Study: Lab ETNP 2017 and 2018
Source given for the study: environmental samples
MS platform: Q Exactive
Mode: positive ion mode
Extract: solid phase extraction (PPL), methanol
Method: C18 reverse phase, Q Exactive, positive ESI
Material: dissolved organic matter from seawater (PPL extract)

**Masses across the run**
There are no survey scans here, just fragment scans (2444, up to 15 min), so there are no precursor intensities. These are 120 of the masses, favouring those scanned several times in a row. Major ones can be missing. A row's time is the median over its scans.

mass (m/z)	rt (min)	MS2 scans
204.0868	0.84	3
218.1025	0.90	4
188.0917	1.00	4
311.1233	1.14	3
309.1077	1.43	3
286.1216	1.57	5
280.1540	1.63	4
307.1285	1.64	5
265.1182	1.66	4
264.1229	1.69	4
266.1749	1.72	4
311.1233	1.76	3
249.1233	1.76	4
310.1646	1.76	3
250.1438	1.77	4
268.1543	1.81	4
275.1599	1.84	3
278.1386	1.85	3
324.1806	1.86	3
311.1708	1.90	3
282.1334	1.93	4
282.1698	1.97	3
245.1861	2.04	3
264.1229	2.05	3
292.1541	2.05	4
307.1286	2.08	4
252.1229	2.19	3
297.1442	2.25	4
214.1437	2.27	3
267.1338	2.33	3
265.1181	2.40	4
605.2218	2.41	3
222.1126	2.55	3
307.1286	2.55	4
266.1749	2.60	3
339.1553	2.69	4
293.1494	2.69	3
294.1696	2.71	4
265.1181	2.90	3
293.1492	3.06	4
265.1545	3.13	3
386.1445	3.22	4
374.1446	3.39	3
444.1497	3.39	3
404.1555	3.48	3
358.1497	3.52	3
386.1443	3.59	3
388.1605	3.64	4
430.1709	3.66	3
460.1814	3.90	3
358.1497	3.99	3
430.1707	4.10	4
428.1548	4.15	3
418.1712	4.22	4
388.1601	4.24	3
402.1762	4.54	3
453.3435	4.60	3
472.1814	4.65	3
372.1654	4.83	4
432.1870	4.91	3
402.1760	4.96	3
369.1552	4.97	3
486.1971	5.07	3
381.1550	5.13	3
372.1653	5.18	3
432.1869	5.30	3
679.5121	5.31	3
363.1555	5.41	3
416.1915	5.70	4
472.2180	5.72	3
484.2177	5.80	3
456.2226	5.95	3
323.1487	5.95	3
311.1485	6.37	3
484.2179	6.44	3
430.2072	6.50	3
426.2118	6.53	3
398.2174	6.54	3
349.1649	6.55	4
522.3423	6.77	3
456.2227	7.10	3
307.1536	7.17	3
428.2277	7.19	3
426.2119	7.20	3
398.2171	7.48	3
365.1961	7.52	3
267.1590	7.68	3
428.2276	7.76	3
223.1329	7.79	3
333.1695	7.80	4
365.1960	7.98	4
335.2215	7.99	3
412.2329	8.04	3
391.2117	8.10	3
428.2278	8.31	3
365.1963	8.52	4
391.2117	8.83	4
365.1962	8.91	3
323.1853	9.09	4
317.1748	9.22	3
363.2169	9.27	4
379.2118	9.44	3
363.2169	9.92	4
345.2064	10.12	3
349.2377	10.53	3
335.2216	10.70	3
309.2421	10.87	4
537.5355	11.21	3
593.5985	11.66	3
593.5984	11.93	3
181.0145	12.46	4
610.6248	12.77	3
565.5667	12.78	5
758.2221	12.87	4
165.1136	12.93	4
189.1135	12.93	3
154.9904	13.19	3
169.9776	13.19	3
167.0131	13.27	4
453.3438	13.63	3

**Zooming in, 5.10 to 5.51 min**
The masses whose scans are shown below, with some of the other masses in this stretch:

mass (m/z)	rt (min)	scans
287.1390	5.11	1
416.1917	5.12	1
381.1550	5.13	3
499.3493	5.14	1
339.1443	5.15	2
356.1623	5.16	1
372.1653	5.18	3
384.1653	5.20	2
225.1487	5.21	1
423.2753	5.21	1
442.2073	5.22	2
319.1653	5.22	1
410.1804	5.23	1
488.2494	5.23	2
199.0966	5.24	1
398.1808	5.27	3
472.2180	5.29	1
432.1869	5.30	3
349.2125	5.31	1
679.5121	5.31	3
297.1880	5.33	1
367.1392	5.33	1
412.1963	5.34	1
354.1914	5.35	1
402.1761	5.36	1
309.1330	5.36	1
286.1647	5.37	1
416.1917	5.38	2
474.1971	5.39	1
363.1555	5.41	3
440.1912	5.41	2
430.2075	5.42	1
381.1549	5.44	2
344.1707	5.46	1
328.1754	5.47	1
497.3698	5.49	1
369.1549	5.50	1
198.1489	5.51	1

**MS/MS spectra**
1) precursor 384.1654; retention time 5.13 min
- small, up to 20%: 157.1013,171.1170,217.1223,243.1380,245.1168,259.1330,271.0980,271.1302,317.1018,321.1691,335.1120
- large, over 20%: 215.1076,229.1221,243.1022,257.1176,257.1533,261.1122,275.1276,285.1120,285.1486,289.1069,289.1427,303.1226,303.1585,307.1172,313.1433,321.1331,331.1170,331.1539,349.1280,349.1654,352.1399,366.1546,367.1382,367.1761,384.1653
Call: The ion is C18H26NO8+. Estimated probability 1.00.
Fragment ions: 171.1170 C13H15+ | 215.1076 C14H15O2+ | 217.1223 C14H17O2+ | 229.1221 C15H17O2+ | 243.1022 C15H15O3+ | 243.1380 C16H19O2+ | 245.1168 C15H17O3+ | 257.1176 C16H17O3+ | 257.1533 C17H21O2+ | 259.1330 C16H19O3+ | 261.1122 C15H17O4+ | 275.1276 C16H19O4+ | 285.1120 C17H17O4+ | 289.1069 C16H17O5+ | 289.1427 C17H21O4+ (loss of CH5NO4) | 303.1226 C17H19O5+ | 307.1172 C16H19O6+ (loss of C2H7NO2) | 317.1018 C17H17O6+ | 321.1331 C17H21O6+ (loss of CH5NO2) | 331.1170 C18H19O6+ (loss of 2 H2O + NH3) | 335.1120 C17H19O7+ | 349.1280 C18H21O7+ (loss of H2O + NH3) | 352.1399 C17H22NO7+ (loss of CH4O) | 366.1546 C18H24NO7+ (loss of H2O) | 367.1382 C18H23O8+ (loss of NH3) | 384.1653 precursor

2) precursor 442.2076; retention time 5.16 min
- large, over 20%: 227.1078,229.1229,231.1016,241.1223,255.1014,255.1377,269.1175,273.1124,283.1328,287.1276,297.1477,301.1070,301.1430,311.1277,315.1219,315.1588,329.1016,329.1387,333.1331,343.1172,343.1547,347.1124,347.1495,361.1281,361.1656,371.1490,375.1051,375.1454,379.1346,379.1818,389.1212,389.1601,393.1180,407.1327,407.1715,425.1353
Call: Ion C21H32NO9+, likely [M+NH4]+ of C21H28O9; structure open. Estimated probability 0.91.
Fragment ions: 229.1229 C15H17O2+ | 231.1016 C14H15O3+ | 241.1223 C16H17O2+ | 283.1328 C18H19O3+ | 297.1477 C19H21O3+ | 301.1430 C18H21O4+ | 311.1277 C19H19O4+ | 315.1219 C18H19O5+ | 315.1588 C19H23O4+ | 329.1016 C18H17O6+ | 329.1387 C19H21O5+ | 333.1331 C18H21O6+ | 343.1172 C19H19O6+ | 343.1547 C20H23O5+ | 347.1124 C18H19O7+ | 347.1495 C19H23O6+ | 361.1281 C19H21O7+ | 361.1656 C20H25O6+ | 371.1490 C21H23O6+ | 375.1454 C20H23O7+ | 389.1601 C21H25O7+ (loss of 2 H2O + NH3) | 407.1715 C21H27O8+ (loss of H2O + NH3)

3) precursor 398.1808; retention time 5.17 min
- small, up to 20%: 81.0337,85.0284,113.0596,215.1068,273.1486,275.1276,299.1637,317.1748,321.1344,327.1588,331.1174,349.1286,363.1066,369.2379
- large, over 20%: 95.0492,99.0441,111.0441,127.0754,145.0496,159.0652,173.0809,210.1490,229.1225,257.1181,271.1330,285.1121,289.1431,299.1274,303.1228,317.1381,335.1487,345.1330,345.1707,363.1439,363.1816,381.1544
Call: The ion is C19H28NO8+. Estimated probability 1.00.
Fragment ions: 81.0337 C5H5O+ | 85.0284 C4H5O2+ | 95.0492 C6H7O+ | 99.0441 C5H7O2+ | 111.0441 C6H7O2+ | 113.0596 C6H9O2+ | 127.0754 C7H11O2+ | 145.0496 C6H9O4+ | 159.0652 C7H11O4+ | 173.0809 C8H13O4+ | 210.1490 C12H20NO2+ | 215.1068 C14H15O2+ | 229.1225 C15H17O2+ | 257.1181 C16H17O3+ | 271.1330 C17H19O3+ | 273.1486 C17H21O3+ | 275.1276 C16H19O4+ | 285.1121 C17H17O4+ | 289.1431 C17H21O4+ | 299.1274 C18H19O4+ | 303.1228 C17H19O5+ | 317.1381 C18H21O5+ | 321.1344 C17H21O6+ (loss of C2H7NO2) | 331.1174 C18H19O6+ | 335.1487 C18H23O6+ (loss of CH5NO2) | 345.1330 C19H21O6+ (loss of 2 H2O + NH3) | 349.1286 C18H21O7+ | 363.1439 C19H23O7+ (loss of H2O + NH3) | 381.1544 C19H25O8+ (loss of NH3)

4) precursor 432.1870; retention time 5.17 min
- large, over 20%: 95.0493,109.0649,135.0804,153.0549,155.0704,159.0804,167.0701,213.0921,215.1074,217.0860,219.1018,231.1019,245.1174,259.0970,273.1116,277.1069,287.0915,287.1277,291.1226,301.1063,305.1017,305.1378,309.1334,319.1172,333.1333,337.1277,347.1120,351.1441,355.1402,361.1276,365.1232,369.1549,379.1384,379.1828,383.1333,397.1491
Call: The ion is C19H30NO10+. Estimated probability 0.95.
Fragment ions: 95.0493 C6H7O+ | 109.0649 C7H9O+ | 153.0549 C8H9O3+ | 155.0704 C8H11O3+ | 159.0804 C11H11O+ | 167.0701 C9H11O3+ | 215.1074 C14H15O2+ | 217.0860 C13H13O3+ | 219.1018 C13H15O3+ | 231.1019 C14H15O3+ | 273.1116 C16H17O4+ | 287.0915 C16H15O5+ | 287.1277 C17H19O4+ | 291.1226 C16H19O5+ | 301.1063 C17H17O5+ | 305.1017 C16H17O6+ | 305.1378 C17H21O5+ | 309.1334 C16H21O6+ | 319.1172 C17H19O6+ | 333.1333 C18H21O6+ | 337.1277 C17H21O7+ | 347.1120 C18H19O7+ | 351.1441 C18H23O7+ | 355.1402 C17H23O8+ (loss of C2H7NO2) | 361.1276 C19H21O7+ | 365.1232 C18H21O8+ | 369.1549 C18H25O8+ (loss of CH5NO2) | 379.1384 C19H23O8+ (loss of 2 H2O + NH3) | 383.1333 C18H23O9+ | 397.1491 C19H25O9+ (loss of H2O + NH3)

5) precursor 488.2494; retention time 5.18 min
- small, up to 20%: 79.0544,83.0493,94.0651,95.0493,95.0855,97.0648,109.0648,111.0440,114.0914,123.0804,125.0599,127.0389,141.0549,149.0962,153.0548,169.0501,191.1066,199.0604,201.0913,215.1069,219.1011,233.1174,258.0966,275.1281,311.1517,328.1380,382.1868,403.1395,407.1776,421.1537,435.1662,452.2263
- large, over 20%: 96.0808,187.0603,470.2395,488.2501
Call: The ion is C23H38NO10+. Estimated probability 0.98.
Fragment ions: 79.0544 C6H7+ | 83.0493 C5H7O+ | 94.0651 C6H8N+ | 95.0493 C6H7O+ | 95.0855 C7H11+ | 96.0808 C6H10N+ | 97.0648 C6H9O+ | 109.0648 C7H9O+ | 111.0440 C6H7O2+ | 114.0914 C6H12NO+ | 123.0804 C8H11O+ | 125.0599 C7H9O2+ | 127.0389 C6H7O3+ | 141.0549 C7H9O3+ | 149.0962 C10H13O+ | 153.0548 C8H9O3+ | 169.0501 C8H9O4+ | 187.0603 C8H11O5+ | 191.1066 C12H15O2+ | 199.0604 C9H11O5+ | 201.0913 C13H13O2+ | 215.1069 C14H15O2+ | 219.1011 C13H15O3+ | 233.1174 C14H17O3+ | 258.0966 C11H16NO6+ | 328.1380 C15H22NO7+ | 382.1868 C19H28NO7+ | 452.2263 C23H34NO8+ (loss of 2 H2O) | 470.2395 C23H36NO9+ (loss of H2O) | 488.2501 precursor

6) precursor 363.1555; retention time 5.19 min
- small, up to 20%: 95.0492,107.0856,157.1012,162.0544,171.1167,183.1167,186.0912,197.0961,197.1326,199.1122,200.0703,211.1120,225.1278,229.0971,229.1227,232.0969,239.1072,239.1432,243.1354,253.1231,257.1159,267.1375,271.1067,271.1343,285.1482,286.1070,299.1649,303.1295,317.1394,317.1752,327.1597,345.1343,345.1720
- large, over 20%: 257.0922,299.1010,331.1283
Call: Ion C18H23N2O6+, likely [M+H]+ of C18H22N2O6; structure open. Estimated probability 0.78.
Fragment ions: 183.1167 C14H15+ | 186.0912 C12H12NO+ | 197.1326 C15H17+ | 199.1122 C14H15O+ | 200.0703 C12H10NO2+ | 211.1120 C15H15O+ | 225.1278 C16H17O+ | 229.0971 C13H13N2O2+ | 229.1227 C15H17O2+ | 232.0969 C13H14NO3+ | 239.1072 C16H15O2+ | 239.1432 C17H19O+ | 253.1231 C17H17O2+ | 257.0922 C14H13N2O3+ | 271.1067 C15H15N2O3+ (loss of C3H8O3) | 286.1070 C16H16NO4+ (loss of C2H7NO2) | 331.1283 C17H19N2O5+ (loss of CH4O)

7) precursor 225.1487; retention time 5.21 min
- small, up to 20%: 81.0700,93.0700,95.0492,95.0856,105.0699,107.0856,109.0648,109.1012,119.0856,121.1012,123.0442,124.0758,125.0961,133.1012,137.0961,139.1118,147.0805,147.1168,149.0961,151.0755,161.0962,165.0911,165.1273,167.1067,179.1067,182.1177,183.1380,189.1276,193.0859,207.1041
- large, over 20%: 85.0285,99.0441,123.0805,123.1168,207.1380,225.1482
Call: The ion is C13H21O3+. Estimated probability 1.00.
Fragment ions: 81.0700 C6H9+ | 85.0285 C4H5O2+ | 93.0700 C7H9+ | 95.0492 C6H7O+ | 95.0856 C7H11+ | 99.0441 C5H7O2+ | 105.0699 C8H9+ | 107.0856 C8H11+ | 109.0648 C7H9O+ | 109.1012 C8H13+ | 119.0856 C9H11+ | 121.1012 C9H13+ | 123.0442 C7H7O2+ | 123.0805 C8H11O+ | 123.1168 C9H15+ | 125.0961 C8H13O+ | 137.0961 C9H13O+ (loss of C4H8O2) | 139.1118 C9H15O+ (loss of C4H6O2) | 147.0805 C10H11O+ | 147.1168 C11H15+ (loss of C2H6O3) | 149.0961 C10H13O+ (loss of C3H8O2) | 151.0755 C9H11O2+ (loss of C4H10O) | 161.0962 C11H13O+ | 165.0911 C10H13O2+ (loss of C3H8O) | 165.1273 C11H17O+ (loss of C2H4O2) | 167.1067 C10H15O2+ (loss of C3H6O) | 179.1067 C11H15O2+ (loss of C2H6O) | 183.1380 C11H19O2+ (loss of C2H2O) | 189.1276 C13H17O+ (loss of 2 H2O) | 207.1380 C13H19O2+ (loss of H2O) | 225.1482 precursor

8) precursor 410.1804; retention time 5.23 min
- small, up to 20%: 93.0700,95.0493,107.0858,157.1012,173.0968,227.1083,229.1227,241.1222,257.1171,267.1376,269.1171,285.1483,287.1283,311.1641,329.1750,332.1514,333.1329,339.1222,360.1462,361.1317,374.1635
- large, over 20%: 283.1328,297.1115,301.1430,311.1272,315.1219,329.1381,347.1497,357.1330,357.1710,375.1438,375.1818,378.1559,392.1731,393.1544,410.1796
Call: The ion is C20H28NO8+. Estimated probability 1.00.
Fragment ions: 93.0700 C7H9+ | 95.0493 C6H7O+ | 107.0858 C8H11+ | 173.0968 C12H13O+ | 229.1227 C15H17O2+ | 241.1222 C16H17O2+ | 257.1171 C16H17O3+ | 267.1376 C18H19O2+ | 269.1171 C17H17O3+ | 283.1328 C18H19O3+ | 285.1483 C18H21O3+ | 287.1283 C17H19O4+ | 297.1115 C18H17O4+ | 301.1430 C18H21O4+ | 311.1272 C19H19O4+ | 315.1219 C18H19O5+ | 329.1381 C19H21O5+ | 333.1329 C18H21O6+ (loss of C2H7NO2) | 339.1222 C20H19O5+ | 347.1497 C19H23O6+ (loss of CH5NO2) | 357.1330 C20H21O6+ (loss of 2 H2O + NH3) | 375.1438 C20H23O7+ (loss of H2O + NH3) | 378.1559 C19H24NO7+ (loss of CH4O) | 393.1544 C20H25O8+ (loss of NH3) | 410.1796 precursor

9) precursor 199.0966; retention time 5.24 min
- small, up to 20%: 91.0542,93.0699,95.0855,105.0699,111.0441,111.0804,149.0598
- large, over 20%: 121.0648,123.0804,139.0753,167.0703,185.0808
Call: Ion C10H15O4+, likely [M+H]+ of C10H14O4; structure open. Estimated probability 0.95.
Fragment ions: 93.0699 C7H9+ | 95.0855 C7H11+ | 105.0699 C8H9+ (loss of C2H6O4) | 111.0804 C7H11O+ (loss of C3H4O3) | 121.0648 C8H9O+ (loss of C2H6O3) | 123.0804 C8H11O+ (loss of C2H4O3) | 139.0753 C8H11O2+ (loss of C2H4O2) | 149.0598 C9H9O2+ | 167.0703 C9H11O3+ (loss of CH4O) | 185.0808 C9H13O4+ (loss of CH2)

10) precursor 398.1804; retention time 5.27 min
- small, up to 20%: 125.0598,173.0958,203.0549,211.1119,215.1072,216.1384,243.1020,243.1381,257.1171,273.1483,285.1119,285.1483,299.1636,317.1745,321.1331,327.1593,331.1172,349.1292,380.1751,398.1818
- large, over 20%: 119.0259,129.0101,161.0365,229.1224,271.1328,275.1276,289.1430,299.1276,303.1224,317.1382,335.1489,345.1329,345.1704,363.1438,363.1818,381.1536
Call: Ion C19H28NO8+, likely [M+NH4]+ of C19H24O8; structure open. Estimated probability 0.94.
Fragment ions: 125.0598 C7H9O2+ | 173.0958 C12H13O+ | 203.0549 C8H11O6+ | 211.1119 C15H15O+ | 215.1072 C14H15O2+ | 216.1384 C14H18NO+ | 229.1224 C15H17O2+ | 243.1381 C16H19O2+ | 257.1171 C16H17O3+ | 271.1328 C17H19O3+ | 273.1483 C17H21O3+ | 275.1276 C16H19O4+ | 285.1119 C17H17O4+ | 285.1483 C18H21O3+ | 289.1430 C17H21O4+ | 299.1276 C18H19O4+ | 303.1224 C17H19O5+ | 317.1382 C18H21O5+ | 321.1331 C17H21O6+ (loss of C2H7NO2) | 331.1172 C18H19O6+ | 335.1489 C18H23O6+ (loss of CH5NO2) | 345.1329 C19H21O6+ (loss of 2 H2O + NH3) | 349.1292 C18H21O7+ | 363.1438 C19H23O7+ (loss of H2O + NH3) | 381.1536 C19H25O8+ (loss of NH3) | 398.1818 precursor

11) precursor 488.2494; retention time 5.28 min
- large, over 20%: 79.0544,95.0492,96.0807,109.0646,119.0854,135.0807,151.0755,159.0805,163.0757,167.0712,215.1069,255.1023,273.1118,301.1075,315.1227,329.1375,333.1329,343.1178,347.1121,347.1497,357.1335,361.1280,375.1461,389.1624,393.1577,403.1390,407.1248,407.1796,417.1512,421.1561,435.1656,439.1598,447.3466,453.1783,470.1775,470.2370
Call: Tentative composition C23H38NO10+. Estimated probability 0.74.
Chance of each structure for C23H37NO10 [M+H]+: C=C1CC(OC)(C(O)C(=O)NC2OCOC3C2OC2COC(C)(C)OC2C3OC)OC(C)C1C: 13% | not listed: 87%
Fragment ions: 79.0544 C6H7+ | 95.0492 C6H7O+ | 96.0807 C6H10N+ | 109.0646 C7H9O+ | 119.0854 C9H11+ | 151.0755 C9H11O2+ | 159.0805 C11H11O+ | 163.0757 C10H11O2+ | 167.0712 C9H11O3+ | 215.1069 C14H15O2+ | 255.1023 C16H15O3+ | 357.1335 C20H21O6+ | 407.1796 C17H29NO10+• | 470.2370 C23H36NO9+ (loss of H2O)

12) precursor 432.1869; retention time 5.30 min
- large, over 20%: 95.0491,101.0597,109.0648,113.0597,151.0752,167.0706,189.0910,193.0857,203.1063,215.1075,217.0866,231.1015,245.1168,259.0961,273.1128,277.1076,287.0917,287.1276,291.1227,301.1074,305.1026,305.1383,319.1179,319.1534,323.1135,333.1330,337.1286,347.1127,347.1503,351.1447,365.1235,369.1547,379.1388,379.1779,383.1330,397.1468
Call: Ion C19H30NO10+, likely [M+NH4]+ of C19H26O10; structure open. Estimated probability 0.91.
Fragment ions: 95.0491 C6H7O+ | 101.0597 C5H9O2+ | 109.0648 C7H9O+ | 113.0597 C6H9O2+ | 151.0752 C9H11O2+ | 167.0706 C9H11O3+ | 189.0910 C12H13O2+ | 193.0857 C11H13O3+ | 203.1063 C13H15O2+ | 215.1075 C14H15O2+ | 217.0866 C13H13O3+ | 231.1015 C14H15O3+ | 273.1128 C16H17O4+ | 287.0917 C16H15O5+ | 287.1276 C17H19O4+ | 291.1227 C16H19O5+ | 301.1074 C17H17O5+ | 305.1026 C16H17O6+ | 305.1383 C17H21O5+ | 319.1179 C17H19O6+ | 319.1534 C18H23O5+ | 323.1135 C16H19O7+ | 333.1330 C18H21O6+ | 337.1286 C17H21O7+ | 347.1127 C18H19O7+ | 351.1447 C18H23O7+ | 365.1235 C18H21O8+ | 369.1547 C18H25O8+ (loss of CH5NO2) | 379.1388 C19H23O8+ (loss of 2 H2O + NH3) | 383.1330 C18H23O9+

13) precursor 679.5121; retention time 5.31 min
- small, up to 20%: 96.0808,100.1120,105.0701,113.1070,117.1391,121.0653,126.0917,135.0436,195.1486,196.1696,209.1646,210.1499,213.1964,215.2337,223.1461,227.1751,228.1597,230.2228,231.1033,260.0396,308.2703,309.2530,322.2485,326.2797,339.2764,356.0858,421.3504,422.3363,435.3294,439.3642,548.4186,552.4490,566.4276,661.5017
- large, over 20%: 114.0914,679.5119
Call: Ion C36H67N6O6+, likely [M+H]+ of C36H66N6O6; structure open. Estimated probability 0.82.
Fragment ions: 96.0808 C6H10N+ | 100.1120 C6H14N+ | 105.0701 C8H9+ | 113.1070 C6H13N2+ | 114.0914 C6H12NO+ | 117.1391 C6H17N2+ | 121.0653 C8H9O+ | 126.0917 C7H12NO+ | 135.0436 C8H7O2+ | 195.1486 C11H19N2O+ | 196.1696 C12H22NO+ | 209.1646 C12H21N2O+ | 210.1499 C12H20NO2+ | 213.1964 C12H25N2O+ | 227.1751 C12H23N2O2+ | 228.1597 C12H22NO3+ | 230.2228 C12H28N3O+ | 308.2703 C18H34N3O+ | 309.2530 C18H33N2O2+ | 322.2485 C18H32N3O2+ | 326.2797 C18H36N3O2+ | 339.2764 C18H35N4O2+ | 421.3504 C19H45N6O4+ | 435.3294 C19H43N6O5+ | 439.3642 C24H47N4O3+ | 552.4490 C30H58N5O4+ | 566.4276 C30H56N5O5+ | 661.5017 C36H65N6O5+ (loss of H2O) | 679.5119 precursor

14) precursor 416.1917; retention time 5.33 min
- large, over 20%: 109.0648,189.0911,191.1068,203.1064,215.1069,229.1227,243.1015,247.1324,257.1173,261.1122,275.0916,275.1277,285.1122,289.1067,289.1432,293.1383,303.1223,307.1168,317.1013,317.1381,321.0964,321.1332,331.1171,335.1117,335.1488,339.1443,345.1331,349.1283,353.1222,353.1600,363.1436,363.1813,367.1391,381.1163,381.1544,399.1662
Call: Ion C19H30NO9+, likely [M+NH4]+ of C19H26O9; structure open. Estimated probability 0.96.
Fragment ions: 109.0648 C7H9O+ | 189.0911 C12H13O2+ | 191.1068 C12H15O2+ | 203.1064 C13H15O2+ | 215.1069 C14H15O2+ | 247.1324 C15H19O3+ | 257.1173 C16H17O3+ | 275.1277 C16H19O4+ | 285.1122 C17H17O4+ | 289.1067 C16H17O5+ | 289.1432 C17H21O4+ | 293.1383 C16H21O5+ | 303.1223 C17H19O5+ | 307.1168 C16H19O6+ | 317.1013 C17H17O6+ | 317.1381 C18H21O5+ | 321.0964 C16H17O7+ | 321.1332 C17H21O6+ | 331.1171 C18H19O6+ | 335.1117 C17H19O7+ | 335.1488 C18H23O6+ | 339.1443 C17H23O7+ (loss of C2H7NO2) | 345.1331 C19H21O6+ | 349.1283 C18H21O7+ | 353.1222 C17H21O8+ | 353.1600 C18H25O7+ (loss of CH5NO2) | 363.1436 C19H23O7+ (loss of 2 H2O + NH3) | 367.1391 C18H23O8+ | 381.1544 C19H25O8+ (loss of H2O + NH3) | 399.1662 C19H27O9+ (loss of NH3)

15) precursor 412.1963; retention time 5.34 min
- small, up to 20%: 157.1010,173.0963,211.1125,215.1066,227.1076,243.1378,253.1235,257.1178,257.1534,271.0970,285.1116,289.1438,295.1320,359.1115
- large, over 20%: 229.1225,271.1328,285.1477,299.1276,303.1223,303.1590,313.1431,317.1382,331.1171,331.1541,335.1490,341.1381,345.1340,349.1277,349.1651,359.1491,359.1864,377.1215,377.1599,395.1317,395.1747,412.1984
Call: Ion C20H30NO8+, likely [M+NH4]+ of C20H26O8; structure open. Estimated probability 0.96.
Fragment ions: 173.0963 C12H13O+ | 211.1125 C15H15O+ | 215.1066 C14H15O2+ | 229.1225 C15H17O2+ | 243.1378 C16H19O2+ | 257.1534 C17H21O2+ | 271.1328 C17H19O3+ | 285.1116 C17H17O4+ | 285.1477 C18H21O3+ | 289.1438 C17H21O4+ | 295.1320 C19H19O3+ | 299.1276 C18H19O4+ | 303.1223 C17H19O5+ | 303.1590 C18H23O4+ | 313.1431 C19H21O4+ | 317.1382 C18H21O5+ | 331.1171 C18H19O6+ | 331.1541 C19H23O5+ | 335.1490 C18H23O6+ (loss of C2H7NO2) | 341.1381 C20H21O5+ | 345.1340 C19H21O6+ | 349.1277 C18H21O7+ | 349.1651 C19H25O6+ (loss of CH5NO2) | 359.1491 C20H23O6+ (loss of 2 H2O + NH3) | 377.1599 C20H25O7+ (loss of H2O + NH3) | 412.1984 precursor

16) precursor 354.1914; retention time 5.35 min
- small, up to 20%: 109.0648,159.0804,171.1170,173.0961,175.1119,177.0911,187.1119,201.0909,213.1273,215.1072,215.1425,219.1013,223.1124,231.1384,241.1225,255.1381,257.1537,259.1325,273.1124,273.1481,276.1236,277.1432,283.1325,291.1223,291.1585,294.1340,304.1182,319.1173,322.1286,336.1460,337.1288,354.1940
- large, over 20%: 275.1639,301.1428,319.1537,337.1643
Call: The ion is C18H28NO6+. Estimated probability 1.00.
Fragment ions: 109.0648 C7H9O+ | 159.0804 C11H11O+ | 171.1170 C13H15+ | 173.0961 C12H13O+ | 175.1119 C12H15O+ | 177.0911 C11H13O2+ | 187.1119 C13H15O+ | 213.1273 C15H17O+ | 215.1425 C15H19O+ | 219.1013 C13H15O3+ | 223.1124 C16H15O+ | 231.1384 C15H19O2+ | 241.1225 C16H17O2+ | 255.1381 C17H19O2+ | 257.1537 C17H21O2+ | 259.1325 C16H19O3+ | 273.1124 C16H17O4+ | 273.1481 C17H21O3+ | 275.1639 C17H23O3+ (loss of CH5NO3) | 276.1236 C15H18NO4+ | 277.1432 C16H21O4+ (loss of C2H7NO2) | 283.1325 C18H19O3+ | 291.1223 C16H19O5+ | 291.1585 C17H23O4+ (loss of CH5NO2) | 294.1340 C15H20NO5+ (loss of C3H8O) | 301.1428 C18H21O4+ (loss of 2 H2O + NH3) | 319.1537 C18H23O5+ (loss of H2O + NH3) | 337.1643 C18H25O6+ (loss of NH3) | 354.1940 precursor

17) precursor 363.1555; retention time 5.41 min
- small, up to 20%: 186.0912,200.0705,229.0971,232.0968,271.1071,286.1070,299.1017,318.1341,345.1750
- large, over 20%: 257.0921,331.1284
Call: Ion C18H23N2O6+, likely [M+H]+ of C18H22N2O6; structure open. Estimated probability 0.79.
Fragment ions: 186.0912 C12H12NO+ | 200.0705 C12H10NO2+ | 229.0971 C13H13N2O2+ | 232.0968 C13H14NO3+ | 257.0921 C14H13N2O3+ | 271.1071 C15H15N2O3+ (loss of C3H8O3) | 299.1017 C16H15N2O4+ | 331.1284 C17H19N2O5+ (loss of CH4O)

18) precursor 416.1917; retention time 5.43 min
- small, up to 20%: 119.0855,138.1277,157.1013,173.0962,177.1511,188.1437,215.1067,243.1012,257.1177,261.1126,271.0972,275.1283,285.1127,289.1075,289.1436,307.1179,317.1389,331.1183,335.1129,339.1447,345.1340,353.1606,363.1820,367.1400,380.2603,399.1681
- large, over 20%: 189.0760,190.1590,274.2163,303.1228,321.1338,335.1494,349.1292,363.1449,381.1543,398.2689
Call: The ion is C19H30NO9+. Estimated probability 0.99.
Fragment ions: 119.0855 C9H11+ | 173.0962 C12H13O+ | 177.1511 C12H19N+• | 188.1437 C13H18N+ | 189.0760 C8H13O5+ | 190.1590 C13H20N+ | 215.1067 C14H15O2+ | 257.1177 C16H17O3+ | 271.0972 C16H15O4+ | 275.1283 C16H19O4+ | 285.1127 C17H17O4+ | 289.1075 C16H17O5+ | 289.1436 C17H21O4+ | 303.1228 C17H19O5+ | 307.1179 C16H19O6+ | 317.1389 C18H21O5+ | 321.1338 C17H21O6+ | 331.1183 C18H19O6+ | 335.1129 C17H19O7+ | 335.1494 C18H23O6+ | 339.1447 C17H23O7+ (loss of C2H7NO2) | 345.1340 C19H21O6+ | 349.1292 C18H21O7+ | 353.1606 C18H25O7+ (loss of CH5NO2) | 363.1449 C19H23O7+ (loss of 2 H2O + NH3) | 367.1400 C18H23O8+ | 381.1543 C19H25O8+ (loss of H2O + NH3)

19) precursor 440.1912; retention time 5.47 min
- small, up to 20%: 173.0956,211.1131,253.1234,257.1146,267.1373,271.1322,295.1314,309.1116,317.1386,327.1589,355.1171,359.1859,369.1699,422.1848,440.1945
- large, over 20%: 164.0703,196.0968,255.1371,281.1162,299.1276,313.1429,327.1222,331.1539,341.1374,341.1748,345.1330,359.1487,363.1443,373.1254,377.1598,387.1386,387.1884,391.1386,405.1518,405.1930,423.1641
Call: The ion is C21H30NO9+. Estimated probability 1.00.
Fragment ions: 164.0703 C9H10NO2+ | 173.0956 C12H13O+ | 196.0968 C10H14NO3+ | 255.1371 C17H19O2+ | 267.1373 C18H19O2+ | 271.1322 C17H19O3+ | 281.1162 C18H17O3+ | 299.1276 C18H19O4+ | 309.1116 C19H17O4+ | 313.1429 C19H21O4+ | 317.1386 C18H21O5+ | 327.1222 C19H19O5+ | 327.1589 C20H23O4+ | 331.1539 C19H23O5+ | 341.1374 C20H21O5+ | 345.1330 C19H21O6+ | 355.1171 C20H19O6+ | 359.1487 C20H23O6+ | 363.1443 C19H23O7+ (loss of C2H7NO2) | 377.1598 C20H25O7+ (loss of CH5NO2) | 387.1884 C18H29NO8+• | 391.1386 C20H23O8+ | 423.1641 C21H27O9+ (loss of NH3) | 440.1945 precursor

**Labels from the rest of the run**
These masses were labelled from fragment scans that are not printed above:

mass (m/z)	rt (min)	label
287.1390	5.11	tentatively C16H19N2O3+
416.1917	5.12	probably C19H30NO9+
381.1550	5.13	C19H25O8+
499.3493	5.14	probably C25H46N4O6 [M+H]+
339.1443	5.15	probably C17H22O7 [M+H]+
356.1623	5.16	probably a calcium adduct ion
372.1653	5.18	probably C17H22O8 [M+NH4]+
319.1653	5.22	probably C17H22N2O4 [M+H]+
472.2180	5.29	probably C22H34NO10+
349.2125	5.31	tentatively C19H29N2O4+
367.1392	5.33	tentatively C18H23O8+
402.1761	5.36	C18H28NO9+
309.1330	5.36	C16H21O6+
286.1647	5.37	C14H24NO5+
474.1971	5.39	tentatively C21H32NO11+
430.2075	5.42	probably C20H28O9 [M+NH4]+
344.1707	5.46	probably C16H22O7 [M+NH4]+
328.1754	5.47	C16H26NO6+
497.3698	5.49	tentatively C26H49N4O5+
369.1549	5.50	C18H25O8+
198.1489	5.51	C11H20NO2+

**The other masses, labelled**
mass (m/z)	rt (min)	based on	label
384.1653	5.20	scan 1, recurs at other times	C18H26NO8+ (perhaps background, or a peak's tail)
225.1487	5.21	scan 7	C13H21O3+
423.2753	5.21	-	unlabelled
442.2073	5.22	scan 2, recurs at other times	probably C21H28O9 [M+NH4]+ (perhaps background, or a peak's tail)
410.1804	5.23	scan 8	C20H28NO8+
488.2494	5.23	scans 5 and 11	C23H38NO10+
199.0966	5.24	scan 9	probably C10H14O4 [M+H]+
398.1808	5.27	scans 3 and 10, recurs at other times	probably C19H24O8 [M+NH4]+ (perhaps background, or a peak's tail)
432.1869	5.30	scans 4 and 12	probably C19H26O10 [M+NH4]+
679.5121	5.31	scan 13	probably C36H66N6O6 [M+H]+
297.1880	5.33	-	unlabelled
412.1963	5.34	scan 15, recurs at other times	probably C20H26O8 [M+NH4]+ (perhaps background, or a peak's tail)
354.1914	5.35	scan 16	C18H28NO6+
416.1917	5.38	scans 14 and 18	probably C19H26O9 [M+NH4]+
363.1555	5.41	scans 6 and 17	probably C18H22N2O6 [M+H]+
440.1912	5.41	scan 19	C21H30NO9+
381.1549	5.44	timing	probably [M+H-H2O]+ of the molecule that gives 416.1917 (C19H26O9)

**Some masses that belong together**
- At 5.38 min, 2 masses probably come from one molecule, C19H26O9: 416.1917 [M+NH4]+ and 381.1549 [M+H-H2O]+.